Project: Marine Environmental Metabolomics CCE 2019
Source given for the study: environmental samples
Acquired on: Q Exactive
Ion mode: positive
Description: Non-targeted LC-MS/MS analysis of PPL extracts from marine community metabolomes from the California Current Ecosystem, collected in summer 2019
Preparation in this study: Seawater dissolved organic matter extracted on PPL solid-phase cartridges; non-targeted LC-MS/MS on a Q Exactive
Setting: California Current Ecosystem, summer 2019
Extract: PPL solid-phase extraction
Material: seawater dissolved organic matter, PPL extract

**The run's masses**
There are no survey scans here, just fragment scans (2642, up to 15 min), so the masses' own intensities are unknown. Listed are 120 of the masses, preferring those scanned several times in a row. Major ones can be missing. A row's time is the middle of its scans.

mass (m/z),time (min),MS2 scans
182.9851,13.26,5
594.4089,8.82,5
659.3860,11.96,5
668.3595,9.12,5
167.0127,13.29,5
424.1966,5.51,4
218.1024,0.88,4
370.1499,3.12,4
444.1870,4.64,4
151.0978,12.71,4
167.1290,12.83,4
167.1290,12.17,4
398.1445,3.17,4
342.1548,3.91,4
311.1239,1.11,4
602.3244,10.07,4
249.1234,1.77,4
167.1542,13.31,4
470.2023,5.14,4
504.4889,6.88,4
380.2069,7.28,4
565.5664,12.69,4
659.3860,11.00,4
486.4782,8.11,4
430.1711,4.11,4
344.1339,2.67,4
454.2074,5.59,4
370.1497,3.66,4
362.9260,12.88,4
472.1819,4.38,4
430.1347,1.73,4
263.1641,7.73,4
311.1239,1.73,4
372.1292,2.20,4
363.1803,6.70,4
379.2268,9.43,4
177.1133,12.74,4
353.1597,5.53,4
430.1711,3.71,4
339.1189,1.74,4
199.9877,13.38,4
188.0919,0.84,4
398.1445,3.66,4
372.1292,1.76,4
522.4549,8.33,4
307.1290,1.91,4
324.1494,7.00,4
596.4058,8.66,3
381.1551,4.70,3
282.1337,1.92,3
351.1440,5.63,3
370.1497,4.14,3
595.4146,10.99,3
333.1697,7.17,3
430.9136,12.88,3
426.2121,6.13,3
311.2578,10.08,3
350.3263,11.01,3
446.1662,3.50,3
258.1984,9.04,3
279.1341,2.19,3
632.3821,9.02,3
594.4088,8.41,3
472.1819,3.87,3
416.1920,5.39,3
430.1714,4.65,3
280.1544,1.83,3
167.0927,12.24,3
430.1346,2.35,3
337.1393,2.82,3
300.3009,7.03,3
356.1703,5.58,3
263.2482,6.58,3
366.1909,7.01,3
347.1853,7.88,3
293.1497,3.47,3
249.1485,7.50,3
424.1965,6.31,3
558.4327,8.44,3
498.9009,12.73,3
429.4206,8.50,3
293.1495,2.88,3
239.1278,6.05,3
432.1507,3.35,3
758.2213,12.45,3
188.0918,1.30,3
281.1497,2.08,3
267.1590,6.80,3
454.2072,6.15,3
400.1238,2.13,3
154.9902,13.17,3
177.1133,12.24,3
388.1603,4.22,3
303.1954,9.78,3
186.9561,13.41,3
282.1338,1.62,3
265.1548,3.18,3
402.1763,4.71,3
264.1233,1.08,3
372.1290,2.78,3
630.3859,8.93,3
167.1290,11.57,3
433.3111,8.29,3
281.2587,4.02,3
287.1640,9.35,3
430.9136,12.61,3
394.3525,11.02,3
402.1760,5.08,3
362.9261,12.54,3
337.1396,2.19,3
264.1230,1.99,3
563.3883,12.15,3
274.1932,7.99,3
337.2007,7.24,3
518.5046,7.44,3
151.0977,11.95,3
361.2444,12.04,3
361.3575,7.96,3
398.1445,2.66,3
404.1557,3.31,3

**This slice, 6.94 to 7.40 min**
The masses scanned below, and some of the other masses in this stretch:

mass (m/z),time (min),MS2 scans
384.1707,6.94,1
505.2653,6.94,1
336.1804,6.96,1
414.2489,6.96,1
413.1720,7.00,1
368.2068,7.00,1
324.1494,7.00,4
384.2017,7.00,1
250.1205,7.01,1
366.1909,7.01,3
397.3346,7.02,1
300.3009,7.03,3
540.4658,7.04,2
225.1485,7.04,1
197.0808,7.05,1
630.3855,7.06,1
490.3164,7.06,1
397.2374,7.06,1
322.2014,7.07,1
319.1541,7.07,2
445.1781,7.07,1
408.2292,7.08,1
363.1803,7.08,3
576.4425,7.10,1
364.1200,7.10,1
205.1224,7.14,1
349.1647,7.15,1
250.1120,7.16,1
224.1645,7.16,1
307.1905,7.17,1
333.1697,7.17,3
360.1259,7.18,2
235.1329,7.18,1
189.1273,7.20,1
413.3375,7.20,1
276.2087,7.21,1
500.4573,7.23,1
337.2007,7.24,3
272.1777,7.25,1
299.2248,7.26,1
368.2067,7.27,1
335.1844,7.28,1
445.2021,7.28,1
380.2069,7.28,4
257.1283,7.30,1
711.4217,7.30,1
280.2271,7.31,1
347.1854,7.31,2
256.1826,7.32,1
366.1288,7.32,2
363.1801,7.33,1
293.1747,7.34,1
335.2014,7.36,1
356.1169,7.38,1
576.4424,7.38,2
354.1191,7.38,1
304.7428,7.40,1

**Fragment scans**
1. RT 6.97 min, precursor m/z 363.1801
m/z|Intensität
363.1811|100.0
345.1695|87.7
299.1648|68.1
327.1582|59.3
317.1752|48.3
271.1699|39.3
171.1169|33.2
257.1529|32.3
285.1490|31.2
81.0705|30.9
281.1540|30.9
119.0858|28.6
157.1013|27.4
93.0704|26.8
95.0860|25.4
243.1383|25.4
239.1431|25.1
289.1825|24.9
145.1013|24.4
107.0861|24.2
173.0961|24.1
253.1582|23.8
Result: Precursor loses H2O to 345.1695, CH2O2 to 317.1752, CH2O2 + H2O to 299.1648. Fragments with one fitting formula: 171.1169 C13H15+, 157.1013 C12H13+, 145.1013 C11H13+, 119.0858 C9H11+, 107.0861 C8H11+, 95.0860 C7H11+, 93.0704 C7H9+, 81.0705 C6H9+.

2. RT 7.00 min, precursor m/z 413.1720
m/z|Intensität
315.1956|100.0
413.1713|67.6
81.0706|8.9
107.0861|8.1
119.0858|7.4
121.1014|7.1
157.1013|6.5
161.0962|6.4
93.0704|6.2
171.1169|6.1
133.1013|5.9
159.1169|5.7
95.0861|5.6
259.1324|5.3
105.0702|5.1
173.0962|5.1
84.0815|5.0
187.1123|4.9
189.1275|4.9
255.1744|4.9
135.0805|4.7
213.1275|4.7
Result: Candidate ion formulas, none certain: C20H30O7P+ 0.73. Top candidate: [M+H]+ of C20H29O7P. Assuming C20H30O7P+: fragments: 315.1956 C20H27O3+, 255.1744 C18H23O+, 213.1275 C15H17O+, 189.1275 C13H17O+, 187.1123 C13H15O+, 173.0962 C12H13O+, 171.1169 C13H15+, 161.0962 C11H13O+, 159.1169 C12H15+, 157.1013 C12H13+, 135.0805 C9H11O+, 119.0858 C9H11+, 107.0861 C8H11+, 105.0702 C8H9+, 95.0861 C7H11+, 93.0704 C7H9+, 81.0706 C6H9+. Precursor loses H3PO4 to 315.1956.

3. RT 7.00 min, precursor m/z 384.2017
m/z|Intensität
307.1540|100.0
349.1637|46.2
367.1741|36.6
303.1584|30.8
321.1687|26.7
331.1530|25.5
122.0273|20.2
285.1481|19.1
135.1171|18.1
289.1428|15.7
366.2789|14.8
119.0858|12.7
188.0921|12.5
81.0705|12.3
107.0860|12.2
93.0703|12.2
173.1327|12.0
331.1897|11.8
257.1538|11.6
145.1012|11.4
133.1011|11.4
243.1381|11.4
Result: Ion C19H30NO7+, likely [M+NH4]+ of C19H26O7; structure open.

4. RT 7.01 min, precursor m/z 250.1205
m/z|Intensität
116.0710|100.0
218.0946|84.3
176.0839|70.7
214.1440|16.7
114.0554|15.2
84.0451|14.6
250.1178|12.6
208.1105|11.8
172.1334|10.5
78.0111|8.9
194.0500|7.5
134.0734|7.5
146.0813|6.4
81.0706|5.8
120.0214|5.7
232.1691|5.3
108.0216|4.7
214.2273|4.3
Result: Ion C11H21ClNO3+, likely [M+H]+ of C11H20ClNO3; structure open.
Annotated peaks:
78.0111 = C2H5ClN+ (loss of C9H16O3)
81.0706 = C6H9+ (loss of C5H12ClNO3)
84.0451 = C4H6NO+ (loss of C7H15ClO2)
108.0216 = C3H7ClNO+ (loss of C8H14O2)
114.0554 = C5H8NO2+ (loss of C6H13ClO)
116.0710 = C5H10NO2+ (loss of C6H11ClO)
120.0214 = C4H7ClNO+ (loss of C7H14O2)
134.0734 = C6H13ClN+ (loss of C5H8O3)
146.0813 = C6H12NO3+ (loss of C5H9Cl)
172.1334 = C9H18NO2+ (loss of C2H3ClO)
176.0839 = C8H15ClNO+ (loss of C3H6O2)
208.1105 = C9H19ClNO2+ (loss of C2H2O)
214.1440 = C11H20NO3+ (loss of HCl)
218.0946 = C10H17ClNO2+ (loss of CH4O)

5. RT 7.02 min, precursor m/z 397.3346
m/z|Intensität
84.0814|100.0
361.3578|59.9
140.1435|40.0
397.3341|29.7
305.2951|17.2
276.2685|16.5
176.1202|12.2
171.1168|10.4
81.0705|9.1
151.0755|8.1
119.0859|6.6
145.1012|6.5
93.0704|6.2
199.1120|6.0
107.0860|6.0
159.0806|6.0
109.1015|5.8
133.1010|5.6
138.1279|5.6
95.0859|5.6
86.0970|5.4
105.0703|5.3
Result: Precursor loses HCl to 361.3578. Fragments with one fitting formula: 171.1168 C13H15+, 145.1012 C11H13+, 140.1435 C9H18N+, 138.1279 C9H16N+, 119.0859 C9H11+, 109.1015 C8H13+, 107.0860 C8H11+, 105.0703 C8H9+, 95.0859 C7H11+, 93.0704 C7H9+, 86.0970 C5H12N+, 84.0814 C5H10N+, 81.0705 C6H9+. Commonly read as 84.0814 (lysine or pipecolate immonium), though other structures fit.

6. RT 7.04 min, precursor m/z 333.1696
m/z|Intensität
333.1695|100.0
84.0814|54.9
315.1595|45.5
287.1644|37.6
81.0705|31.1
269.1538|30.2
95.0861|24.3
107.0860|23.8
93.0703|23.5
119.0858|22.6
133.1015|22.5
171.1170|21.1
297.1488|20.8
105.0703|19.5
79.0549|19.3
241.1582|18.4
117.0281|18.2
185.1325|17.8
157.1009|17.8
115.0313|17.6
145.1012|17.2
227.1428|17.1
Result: Precursor loses H2O to 315.1595, CH2O2 to 287.1644, CH2O2 + H2O to 269.1538, C6H10O5 to 171.1170. Fragments with one fitting formula: 171.1170 C13H15+, 145.1012 C11H13+, 119.0858 C9H11+, 107.0860 C8H11+, 105.0703 C8H9+, 95.0861 C7H11+, 93.0703 C7H9+, 84.0814 C5H10N+, 81.0705 C6H9+, 79.0549 C6H7+. Commonly read as 84.0814 (lysine or pipecolate immonium), though other structures fit.

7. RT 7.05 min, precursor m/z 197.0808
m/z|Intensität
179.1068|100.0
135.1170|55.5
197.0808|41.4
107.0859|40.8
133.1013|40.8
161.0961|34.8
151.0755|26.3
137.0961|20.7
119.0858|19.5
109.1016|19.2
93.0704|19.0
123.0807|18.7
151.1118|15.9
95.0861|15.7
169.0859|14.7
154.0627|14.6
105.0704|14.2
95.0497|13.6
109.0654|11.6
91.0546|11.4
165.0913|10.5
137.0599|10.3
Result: Best ion formula, uncertain: C10H13O4+. Possibly formed in the source.
Annotated peaks:
91.0546 = C7H7+ (loss of C3H6O4)
93.0704 = C7H9+ (loss of C3H4O4)
95.0497 = C6H7O+ (loss of C4H6O3)
95.0861 = C7H11+ (loss of C3H2O4)
105.0704 = C8H9+ (loss of C2H4O4)
107.0859 = C8H11+ (loss of C2H2O4)
109.0654 = C7H9O+ (loss of C3H4O3)
109.1016 = C8H13+ (loss of C2O4)
119.0858 = C9H11+ (loss of CH2O4)
123.0807 = C8H11O+ (loss of C2H2O3)
137.0599 = C8H9O2+ (loss of C2H4O2)
151.0755 = C9H11O2+ (loss of CH2O2)
154.0627 = C8H10O3+•
169.0859 = C9H13O3+ (loss of CO)
197.0808 = precursor

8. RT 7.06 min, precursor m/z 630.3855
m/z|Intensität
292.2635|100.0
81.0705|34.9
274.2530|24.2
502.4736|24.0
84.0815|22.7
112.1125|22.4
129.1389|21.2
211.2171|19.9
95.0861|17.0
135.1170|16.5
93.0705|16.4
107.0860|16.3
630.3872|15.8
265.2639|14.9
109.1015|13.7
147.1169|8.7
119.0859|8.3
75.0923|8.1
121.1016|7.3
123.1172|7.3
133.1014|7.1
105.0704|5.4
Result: Candidate ion formulas, none certain: C33H52N5O7+ 0.11. Fragments with one fitting formula: 147.1169 C11H15+, 135.1170 C10H15+, 129.1389 C7H17N2+, 123.1172 C9H15+, 119.0859 C9H11+, 112.1125 C7H14N+, 109.1015 C8H13+, 107.0860 C8H11+, 105.0704 C8H9+, 95.0861 C7H11+, 93.0705 C7H9+, 84.0815 C5H10N+, 81.0705 C6H9+, 75.0923 C3H11N2+. Commonly read as 84.0815 (lysine or pipecolate immonium), though other structures fit.

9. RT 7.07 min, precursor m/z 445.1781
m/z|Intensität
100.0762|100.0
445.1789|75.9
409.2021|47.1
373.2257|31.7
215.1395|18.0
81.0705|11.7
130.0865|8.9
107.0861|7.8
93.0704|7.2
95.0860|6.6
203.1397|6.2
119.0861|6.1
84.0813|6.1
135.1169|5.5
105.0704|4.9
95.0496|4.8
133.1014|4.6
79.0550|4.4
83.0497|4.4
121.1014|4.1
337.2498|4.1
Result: Precursor loses HCl to 409.2021. Fragments with one fitting formula: 135.1169 C10H15+, 130.0865 C6H12NO2+, 119.0861 C9H11+, 107.0861 C8H11+, 100.0762 C5H10NO+, 95.0860 C7H11+, 93.0704 C7H9+, 84.0813 C5H10N+, 81.0705 C6H9+.

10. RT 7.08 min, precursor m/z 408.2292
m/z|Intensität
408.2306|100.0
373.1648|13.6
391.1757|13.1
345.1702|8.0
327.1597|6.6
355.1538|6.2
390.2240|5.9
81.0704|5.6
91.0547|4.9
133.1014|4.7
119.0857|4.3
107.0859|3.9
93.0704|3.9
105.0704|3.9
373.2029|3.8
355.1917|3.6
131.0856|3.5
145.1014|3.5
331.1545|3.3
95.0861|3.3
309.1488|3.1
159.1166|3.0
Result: Fragments with one fitting formula: 145.1014 C11H13+, 131.0856 C10H11+, 119.0857 C9H11+, 107.0859 C8H11+, 105.0704 C8H9+, 95.0861 C7H11+, 93.0704 C7H9+, 91.0547 C7H7+, 81.0704 C6H9+. Commonly read as 91.0547 (benzyl or tropylium), though other structures fit.

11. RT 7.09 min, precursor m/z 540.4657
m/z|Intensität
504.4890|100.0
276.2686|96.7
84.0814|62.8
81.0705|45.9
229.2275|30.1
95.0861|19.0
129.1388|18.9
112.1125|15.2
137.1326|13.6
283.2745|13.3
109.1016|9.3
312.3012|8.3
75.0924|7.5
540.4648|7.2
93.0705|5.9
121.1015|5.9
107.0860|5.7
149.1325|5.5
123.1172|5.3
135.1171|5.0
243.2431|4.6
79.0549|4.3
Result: Fragments with one fitting formula: 149.1325 C11H17+, 137.1326 C10H17+, 135.1171 C10H15+, 129.1388 C7H17N2+, 123.1172 C9H15+, 112.1125 C7H14N+, 109.1016 C8H13+, 107.0860 C8H11+, 95.0861 C7H11+, 93.0705 C7H9+, 84.0814 C5H10N+, 81.0705 C6H9+, 75.0924 C3H11N2+. Commonly read as 84.0814 (lysine or pipecolate immonium), though other structures fit.

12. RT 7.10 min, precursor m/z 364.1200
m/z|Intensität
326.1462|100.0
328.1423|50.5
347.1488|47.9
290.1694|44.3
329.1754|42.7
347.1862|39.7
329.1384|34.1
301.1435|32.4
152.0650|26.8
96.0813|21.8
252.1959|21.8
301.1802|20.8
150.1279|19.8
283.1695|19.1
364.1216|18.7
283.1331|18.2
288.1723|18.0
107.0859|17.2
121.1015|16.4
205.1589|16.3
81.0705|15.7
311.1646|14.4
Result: Fragments with one fitting formula: 150.1279 C10H16N+, 107.0859 C8H11+, 96.0813 C6H10N+, 81.0705 C6H9+.

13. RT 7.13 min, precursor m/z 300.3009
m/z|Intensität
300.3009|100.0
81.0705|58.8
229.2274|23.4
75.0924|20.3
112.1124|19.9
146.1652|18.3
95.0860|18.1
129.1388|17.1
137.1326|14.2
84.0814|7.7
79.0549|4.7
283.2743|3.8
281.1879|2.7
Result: Ion C17H38N3O+, likely [M+H]+ of C17H37N3O; structure open.
Annotated peaks:
75.0924 = C3H11N2+
79.0549 = C6H7+
81.0705 = C6H9+
84.0814 = C5H10N+
95.0860 = C7H11+
112.1124 = C7H14N+ (loss of C10H24N2O)
129.1388 = C7H17N2+ (loss of C10H21NO)
137.1326 = C10H17+
146.1652 = C7H20N3+ (loss of C10H18O)
229.2274 = C13H29N2O+ (loss of C4H9N)
283.2743 = C17H35N2O+ (loss of NH3)
300.3009 = precursor

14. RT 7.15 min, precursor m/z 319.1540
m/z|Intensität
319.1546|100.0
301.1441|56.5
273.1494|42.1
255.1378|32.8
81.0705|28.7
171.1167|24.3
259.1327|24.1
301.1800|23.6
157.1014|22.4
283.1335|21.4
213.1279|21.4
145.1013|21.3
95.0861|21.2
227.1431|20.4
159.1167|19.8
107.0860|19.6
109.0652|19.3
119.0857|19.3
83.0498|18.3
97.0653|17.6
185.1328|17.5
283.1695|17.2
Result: Precursor loses H2O to 301.1441, CH2O2 to 273.1494, C2H4O2 to 259.1327, CH2O2 + H2O to 255.1378. Fragments with one fitting formula: 171.1167 C13H15+, 159.1167 C12H15+, 157.1014 C12H13+, 145.1013 C11H13+, 119.0857 C9H11+, 109.0652 C7H9O+, 107.0860 C8H11+, 97.0653 C6H9O+, 95.0861 C7H11+, 83.0498 C5H7O+, 81.0705 C6H9+.

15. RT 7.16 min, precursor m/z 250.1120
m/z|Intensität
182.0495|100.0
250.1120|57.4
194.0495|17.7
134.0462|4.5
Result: [M+H]+ of C11H15N5S; best candidate, uncertain: N-(3-methylbut-2-enyl)-2-methylsulfanyl-7H-purin-6-amine, CSc1nc(NCC=C(C)C)c2[nH]cnc2n1.
Structure candidates for C11H15N5S [M+H]+, most likely first:
0.61 N-(3-methylbut-2-enyl)-2-methylsulfanyl-7H-purin-6-amine, CSc1nc(NCC=C(C)C)c2[nH]cnc2n1
0.39 not listed
Annotated peaks:
134.0462 = C5H4N5+ (loss of C6H12S)
182.0495 = C6H8N5S+ (loss of C5H8)
194.0495 = C7H8N5S+ (loss of C4H8)
250.1120 = precursor

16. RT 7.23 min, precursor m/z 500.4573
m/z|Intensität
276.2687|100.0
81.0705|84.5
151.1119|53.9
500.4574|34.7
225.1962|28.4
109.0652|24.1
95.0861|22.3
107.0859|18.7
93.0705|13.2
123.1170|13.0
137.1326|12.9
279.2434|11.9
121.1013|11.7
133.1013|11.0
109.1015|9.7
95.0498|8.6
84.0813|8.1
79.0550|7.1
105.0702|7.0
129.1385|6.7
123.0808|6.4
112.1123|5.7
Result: Ion C32H58N3O+, likely [M+H]+ of C32H57N3O; structure open.
Annotated peaks:
79.0550 = C6H7+
81.0705 = C6H9+
84.0813 = C5H10N+
93.0705 = C7H9+
95.0498 = C6H7O+
95.0861 = C7H11+
105.0702 = C8H9+
107.0859 = C8H11+
109.0652 = C7H9O+
109.1015 = C8H13+
112.1123 = C7H14N+
123.0808 = C8H11O+
123.1170 = C9H15+
129.1385 = C7H17N2+
137.1326 = C10H17+
151.1119 = C10H15O+
225.1962 = C13H25N2O+
276.2687 = C19H34N+
279.2434 = C17H31N2O+
500.4574 = precursor

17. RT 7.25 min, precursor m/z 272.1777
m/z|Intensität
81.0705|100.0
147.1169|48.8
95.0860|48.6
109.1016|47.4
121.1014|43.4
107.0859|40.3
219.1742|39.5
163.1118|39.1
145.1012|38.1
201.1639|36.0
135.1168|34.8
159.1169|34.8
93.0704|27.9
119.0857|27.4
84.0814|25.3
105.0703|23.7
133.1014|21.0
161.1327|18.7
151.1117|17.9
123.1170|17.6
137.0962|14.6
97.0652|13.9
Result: Candidate ion formulas, none certain: C14H27NO2P+ 0.47. Fragments with one fitting formula: 163.1118 C11H15O+, 161.1327 C12H17+, 159.1169 C12H15+, 151.1117 C10H15O+, 147.1169 C11H15+, 145.1012 C11H13+, 137.0962 C9H13O+, 135.1168 C10H15+, 123.1170 C9H15+, 119.0857 C9H11+, 109.1016 C8H13+, 107.0859 C8H11+, 105.0703 C8H9+, 97.0652 C6H9O+, 95.0860 C7H11+, 93.0704 C7H9+, 84.0814 C5H10N+, 81.0705 C6H9+. Commonly read as 84.0814 (lysine or pipecolate immonium), though other structures fit.

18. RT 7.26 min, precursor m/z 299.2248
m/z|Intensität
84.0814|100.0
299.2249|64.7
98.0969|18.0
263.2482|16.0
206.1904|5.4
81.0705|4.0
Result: Candidate ion formulas, none certain: C17H32ClN2+ 0.09. Precursor loses HCl to 263.2482. Fragments with one fitting formula: 98.0969 C6H12N+, 84.0814 C5H10N+. Commonly read as 84.0814 (lysine or pipecolate immonium), though other structures fit.

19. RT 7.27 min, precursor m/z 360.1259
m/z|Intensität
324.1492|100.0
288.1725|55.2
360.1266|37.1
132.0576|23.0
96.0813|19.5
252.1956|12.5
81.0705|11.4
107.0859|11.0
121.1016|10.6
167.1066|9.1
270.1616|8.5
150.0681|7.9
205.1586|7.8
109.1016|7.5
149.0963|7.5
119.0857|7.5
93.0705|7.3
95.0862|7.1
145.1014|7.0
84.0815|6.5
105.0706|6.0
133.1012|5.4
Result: Precursor loses HCl to 324.1492. Fragments with one fitting formula: 149.0963 C10H13O+, 145.1014 C11H13+, 119.0857 C9H11+, 109.1016 C8H13+, 107.0859 C8H11+, 105.0706 C8H9+, 96.0813 C6H10N+, 95.0862 C7H11+, 93.0705 C7H9+, 84.0815 C5H10N+, 81.0705 C6H9+.

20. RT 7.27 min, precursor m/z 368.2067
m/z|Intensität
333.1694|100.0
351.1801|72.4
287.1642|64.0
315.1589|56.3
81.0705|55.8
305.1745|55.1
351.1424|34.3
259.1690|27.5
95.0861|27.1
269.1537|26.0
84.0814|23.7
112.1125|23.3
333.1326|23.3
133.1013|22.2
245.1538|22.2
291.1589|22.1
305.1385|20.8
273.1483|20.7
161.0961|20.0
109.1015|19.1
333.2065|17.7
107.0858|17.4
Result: The ion is C19H30NO6+.
Annotated peaks:
81.0705 = C6H9+
95.0861 = C7H11+
107.0858 = C8H11+
109.1015 = C8H13+
161.0961 = C11H13O+
245.1538 = C16H21O2+ (loss of C3H9NO4)
269.1537 = C18H21O2+
273.1483 = C17H21O3+
287.1642 = C18H23O3+
291.1589 = C17H23O4+ (loss of C2H7NO2)
305.1385 = C17H21O5+
351.1801 = C19H27O6+ (loss of NH3)

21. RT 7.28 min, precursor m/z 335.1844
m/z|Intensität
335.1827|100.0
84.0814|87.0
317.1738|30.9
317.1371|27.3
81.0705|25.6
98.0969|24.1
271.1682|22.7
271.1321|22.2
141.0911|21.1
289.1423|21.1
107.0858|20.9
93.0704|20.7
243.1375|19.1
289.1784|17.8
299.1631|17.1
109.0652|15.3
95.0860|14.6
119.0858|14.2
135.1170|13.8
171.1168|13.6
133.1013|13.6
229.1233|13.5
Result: Precursor loses H2O to 317.1738, 2 H2O to 299.1631, C2H6O to 289.1423, CH2O2 + H2O to 271.1682. Fragments with one fitting formula: 171.1168 C13H15+, 141.0911 C8H13O2+, 135.1170 C10H15+, 119.0858 C9H11+, 109.0652 C7H9O+, 107.0858 C8H11+, 98.0969 C6H12N+, 95.0860 C7H11+, 93.0704 C7H9+, 84.0814 C5H10N+, 81.0705 C6H9+. Commonly read as 84.0814 (lysine or pipecolate immonium), though other structures fit.

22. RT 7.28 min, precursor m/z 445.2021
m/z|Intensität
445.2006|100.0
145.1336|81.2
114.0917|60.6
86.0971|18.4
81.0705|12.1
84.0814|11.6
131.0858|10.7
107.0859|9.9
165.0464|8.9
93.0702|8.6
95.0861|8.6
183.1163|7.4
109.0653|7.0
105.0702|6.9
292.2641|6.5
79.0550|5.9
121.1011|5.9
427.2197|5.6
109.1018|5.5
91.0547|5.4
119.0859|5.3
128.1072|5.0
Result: Candidate ion formulas, none certain: C29H25N4O+ 0.39. Fragments with one fitting formula: 145.1336 C7H17N2O+, 131.0858 C10H11+, 128.1072 C7H14NO+, 119.0859 C9H11+, 114.0917 C6H12NO+, 109.1018 C8H13+, 109.0653 C7H9O+, 107.0859 C8H11+, 105.0702 C8H9+, 95.0861 C7H11+, 93.0702 C7H9+, 91.0547 C7H7+, 86.0971 C5H12N+, 84.0814 C5H10N+, 81.0705 C6H9+, 79.0550 C6H7+. Commonly read as 86.0971 (leucine or isoleucine immonium), though other structures fit.

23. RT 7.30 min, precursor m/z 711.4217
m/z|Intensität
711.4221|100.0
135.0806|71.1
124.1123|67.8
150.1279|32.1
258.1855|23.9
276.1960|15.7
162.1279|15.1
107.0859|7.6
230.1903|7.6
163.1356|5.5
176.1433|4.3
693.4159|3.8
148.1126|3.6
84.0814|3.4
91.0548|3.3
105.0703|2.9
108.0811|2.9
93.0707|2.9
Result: Candidate ion formulas, none certain: C40H59N2O9+ 0.30. Fragments with one fitting formula: 162.1279 C11H16N+, 150.1279 C10H16N+, 135.0806 C9H11O+, 124.1123 C8H14N+, 107.0859 C8H11+.

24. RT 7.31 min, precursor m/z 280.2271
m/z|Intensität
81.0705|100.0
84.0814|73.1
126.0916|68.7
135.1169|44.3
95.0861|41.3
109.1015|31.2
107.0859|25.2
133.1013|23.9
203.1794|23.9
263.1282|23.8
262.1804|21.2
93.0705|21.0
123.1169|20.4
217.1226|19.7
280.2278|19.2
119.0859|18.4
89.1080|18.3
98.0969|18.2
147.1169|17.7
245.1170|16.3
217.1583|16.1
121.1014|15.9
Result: The ion is C17H30NO2+.
Annotated peaks:
81.0705 = C6H9+ (loss of C11H21NO2)
84.0814 = C5H10N+ (loss of C12H20O2)
93.0705 = C7H9+ (loss of C10H21NO2)
95.0861 = C7H11+ (loss of C10H19NO2)
98.0969 = C6H12N+ (loss of C11H18O2)
107.0859 = C8H11+ (loss of C9H19NO2)
109.1015 = C8H13+ (loss of C9H17NO2)
119.0859 = C9H11+ (loss of C8H19NO2)
123.1169 = C9H15+ (loss of C8H15NO2)
126.0916 = C7H12NO+ (loss of C10H18O)
135.1169 = C10H15+ (loss of C7H15NO2)
147.1169 = C11H15+ (loss of C6H15NO2)
203.1794 = C15H23+ (loss of C2H7NO2)
280.2278 = precursor

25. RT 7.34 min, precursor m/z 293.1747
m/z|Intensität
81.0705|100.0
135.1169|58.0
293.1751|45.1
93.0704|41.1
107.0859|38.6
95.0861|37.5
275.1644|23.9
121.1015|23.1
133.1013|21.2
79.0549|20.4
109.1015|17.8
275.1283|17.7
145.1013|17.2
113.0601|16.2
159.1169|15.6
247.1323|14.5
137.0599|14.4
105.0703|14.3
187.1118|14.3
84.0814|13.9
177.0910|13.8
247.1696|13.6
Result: Precursor loses H2O to 275.1644, CH2O2 to 247.1696. Fragments with one fitting formula: 159.1169 C12H15+, 145.1013 C11H13+, 135.1169 C10H15+, 113.0601 C6H9O2+, 109.1015 C8H13+, 107.0859 C8H11+, 105.0703 C8H9+, 95.0861 C7H11+, 93.0704 C7H9+, 84.0814 C5H10N+, 81.0705 C6H9+, 79.0549 C6H7+.

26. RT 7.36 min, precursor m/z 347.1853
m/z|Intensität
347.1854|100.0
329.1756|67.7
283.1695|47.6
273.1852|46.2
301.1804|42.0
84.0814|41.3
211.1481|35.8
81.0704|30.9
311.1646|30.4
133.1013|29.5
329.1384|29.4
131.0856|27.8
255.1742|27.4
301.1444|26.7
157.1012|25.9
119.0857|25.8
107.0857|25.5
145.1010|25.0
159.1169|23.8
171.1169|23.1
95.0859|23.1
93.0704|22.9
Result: Precursor loses H2O to 329.1756, CH2O2 to 301.1804, CH2O2 + H2O to 283.1695, C2H2O3 to 273.1852. Fragments with one fitting formula: 171.1169 C13H15+, 159.1169 C12H15+, 157.1012 C12H13+, 145.1010 C11H13+, 131.0856 C10H11+, 119.0857 C9H11+, 107.0857 C8H11+, 95.0859 C7H11+, 93.0704 C7H9+, 84.0814 C5H10N+, 81.0704 C6H9+. Commonly read as 84.0814 (lysine or pipecolate immonium), though other structures fit.

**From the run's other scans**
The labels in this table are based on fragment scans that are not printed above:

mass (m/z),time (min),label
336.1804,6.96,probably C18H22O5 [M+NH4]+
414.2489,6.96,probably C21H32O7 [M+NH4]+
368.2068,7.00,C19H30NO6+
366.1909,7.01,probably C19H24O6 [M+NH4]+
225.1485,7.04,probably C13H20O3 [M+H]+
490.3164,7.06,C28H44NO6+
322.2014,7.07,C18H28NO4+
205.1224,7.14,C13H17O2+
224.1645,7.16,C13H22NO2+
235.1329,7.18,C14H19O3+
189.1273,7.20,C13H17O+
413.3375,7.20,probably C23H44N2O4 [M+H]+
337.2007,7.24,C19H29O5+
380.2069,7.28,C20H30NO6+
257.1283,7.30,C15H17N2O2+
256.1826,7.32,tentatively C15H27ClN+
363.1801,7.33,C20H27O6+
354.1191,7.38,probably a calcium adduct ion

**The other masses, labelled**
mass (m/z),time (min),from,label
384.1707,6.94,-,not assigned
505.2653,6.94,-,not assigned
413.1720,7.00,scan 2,not assigned
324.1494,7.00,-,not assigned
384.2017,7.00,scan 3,probably C19H26O7 [M+NH4]+
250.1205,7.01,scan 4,probably C11H20ClNO3 [M+H]+
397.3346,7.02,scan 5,not assigned
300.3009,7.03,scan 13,probably C17H37N3O [M+H]+
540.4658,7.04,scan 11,not assigned
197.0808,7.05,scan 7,tentatively C10H13O4+
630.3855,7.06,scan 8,not assigned
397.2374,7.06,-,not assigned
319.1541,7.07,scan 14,not assigned
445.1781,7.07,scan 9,not assigned
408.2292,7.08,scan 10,not assigned
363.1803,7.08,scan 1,not assigned
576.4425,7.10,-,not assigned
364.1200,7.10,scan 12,not assigned
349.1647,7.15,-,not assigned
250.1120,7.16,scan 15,"tentatively N-(3-methylbut-2-enyl)-2-methylsulfanyl-7H-purin-6-amine, C11H15N5S [M+H]+"
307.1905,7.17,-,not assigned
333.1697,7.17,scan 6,not assigned
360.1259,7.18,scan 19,not assigned
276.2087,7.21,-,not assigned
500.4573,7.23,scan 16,probably C32H57N3O [M+H]+
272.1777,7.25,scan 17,not assigned
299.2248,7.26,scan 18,not assigned
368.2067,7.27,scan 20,C19H30NO6+
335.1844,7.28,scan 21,not assigned
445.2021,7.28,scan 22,not assigned
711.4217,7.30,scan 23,not assigned
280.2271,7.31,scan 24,C17H30NO2+
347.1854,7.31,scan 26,not assigned
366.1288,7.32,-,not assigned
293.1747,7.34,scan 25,not assigned
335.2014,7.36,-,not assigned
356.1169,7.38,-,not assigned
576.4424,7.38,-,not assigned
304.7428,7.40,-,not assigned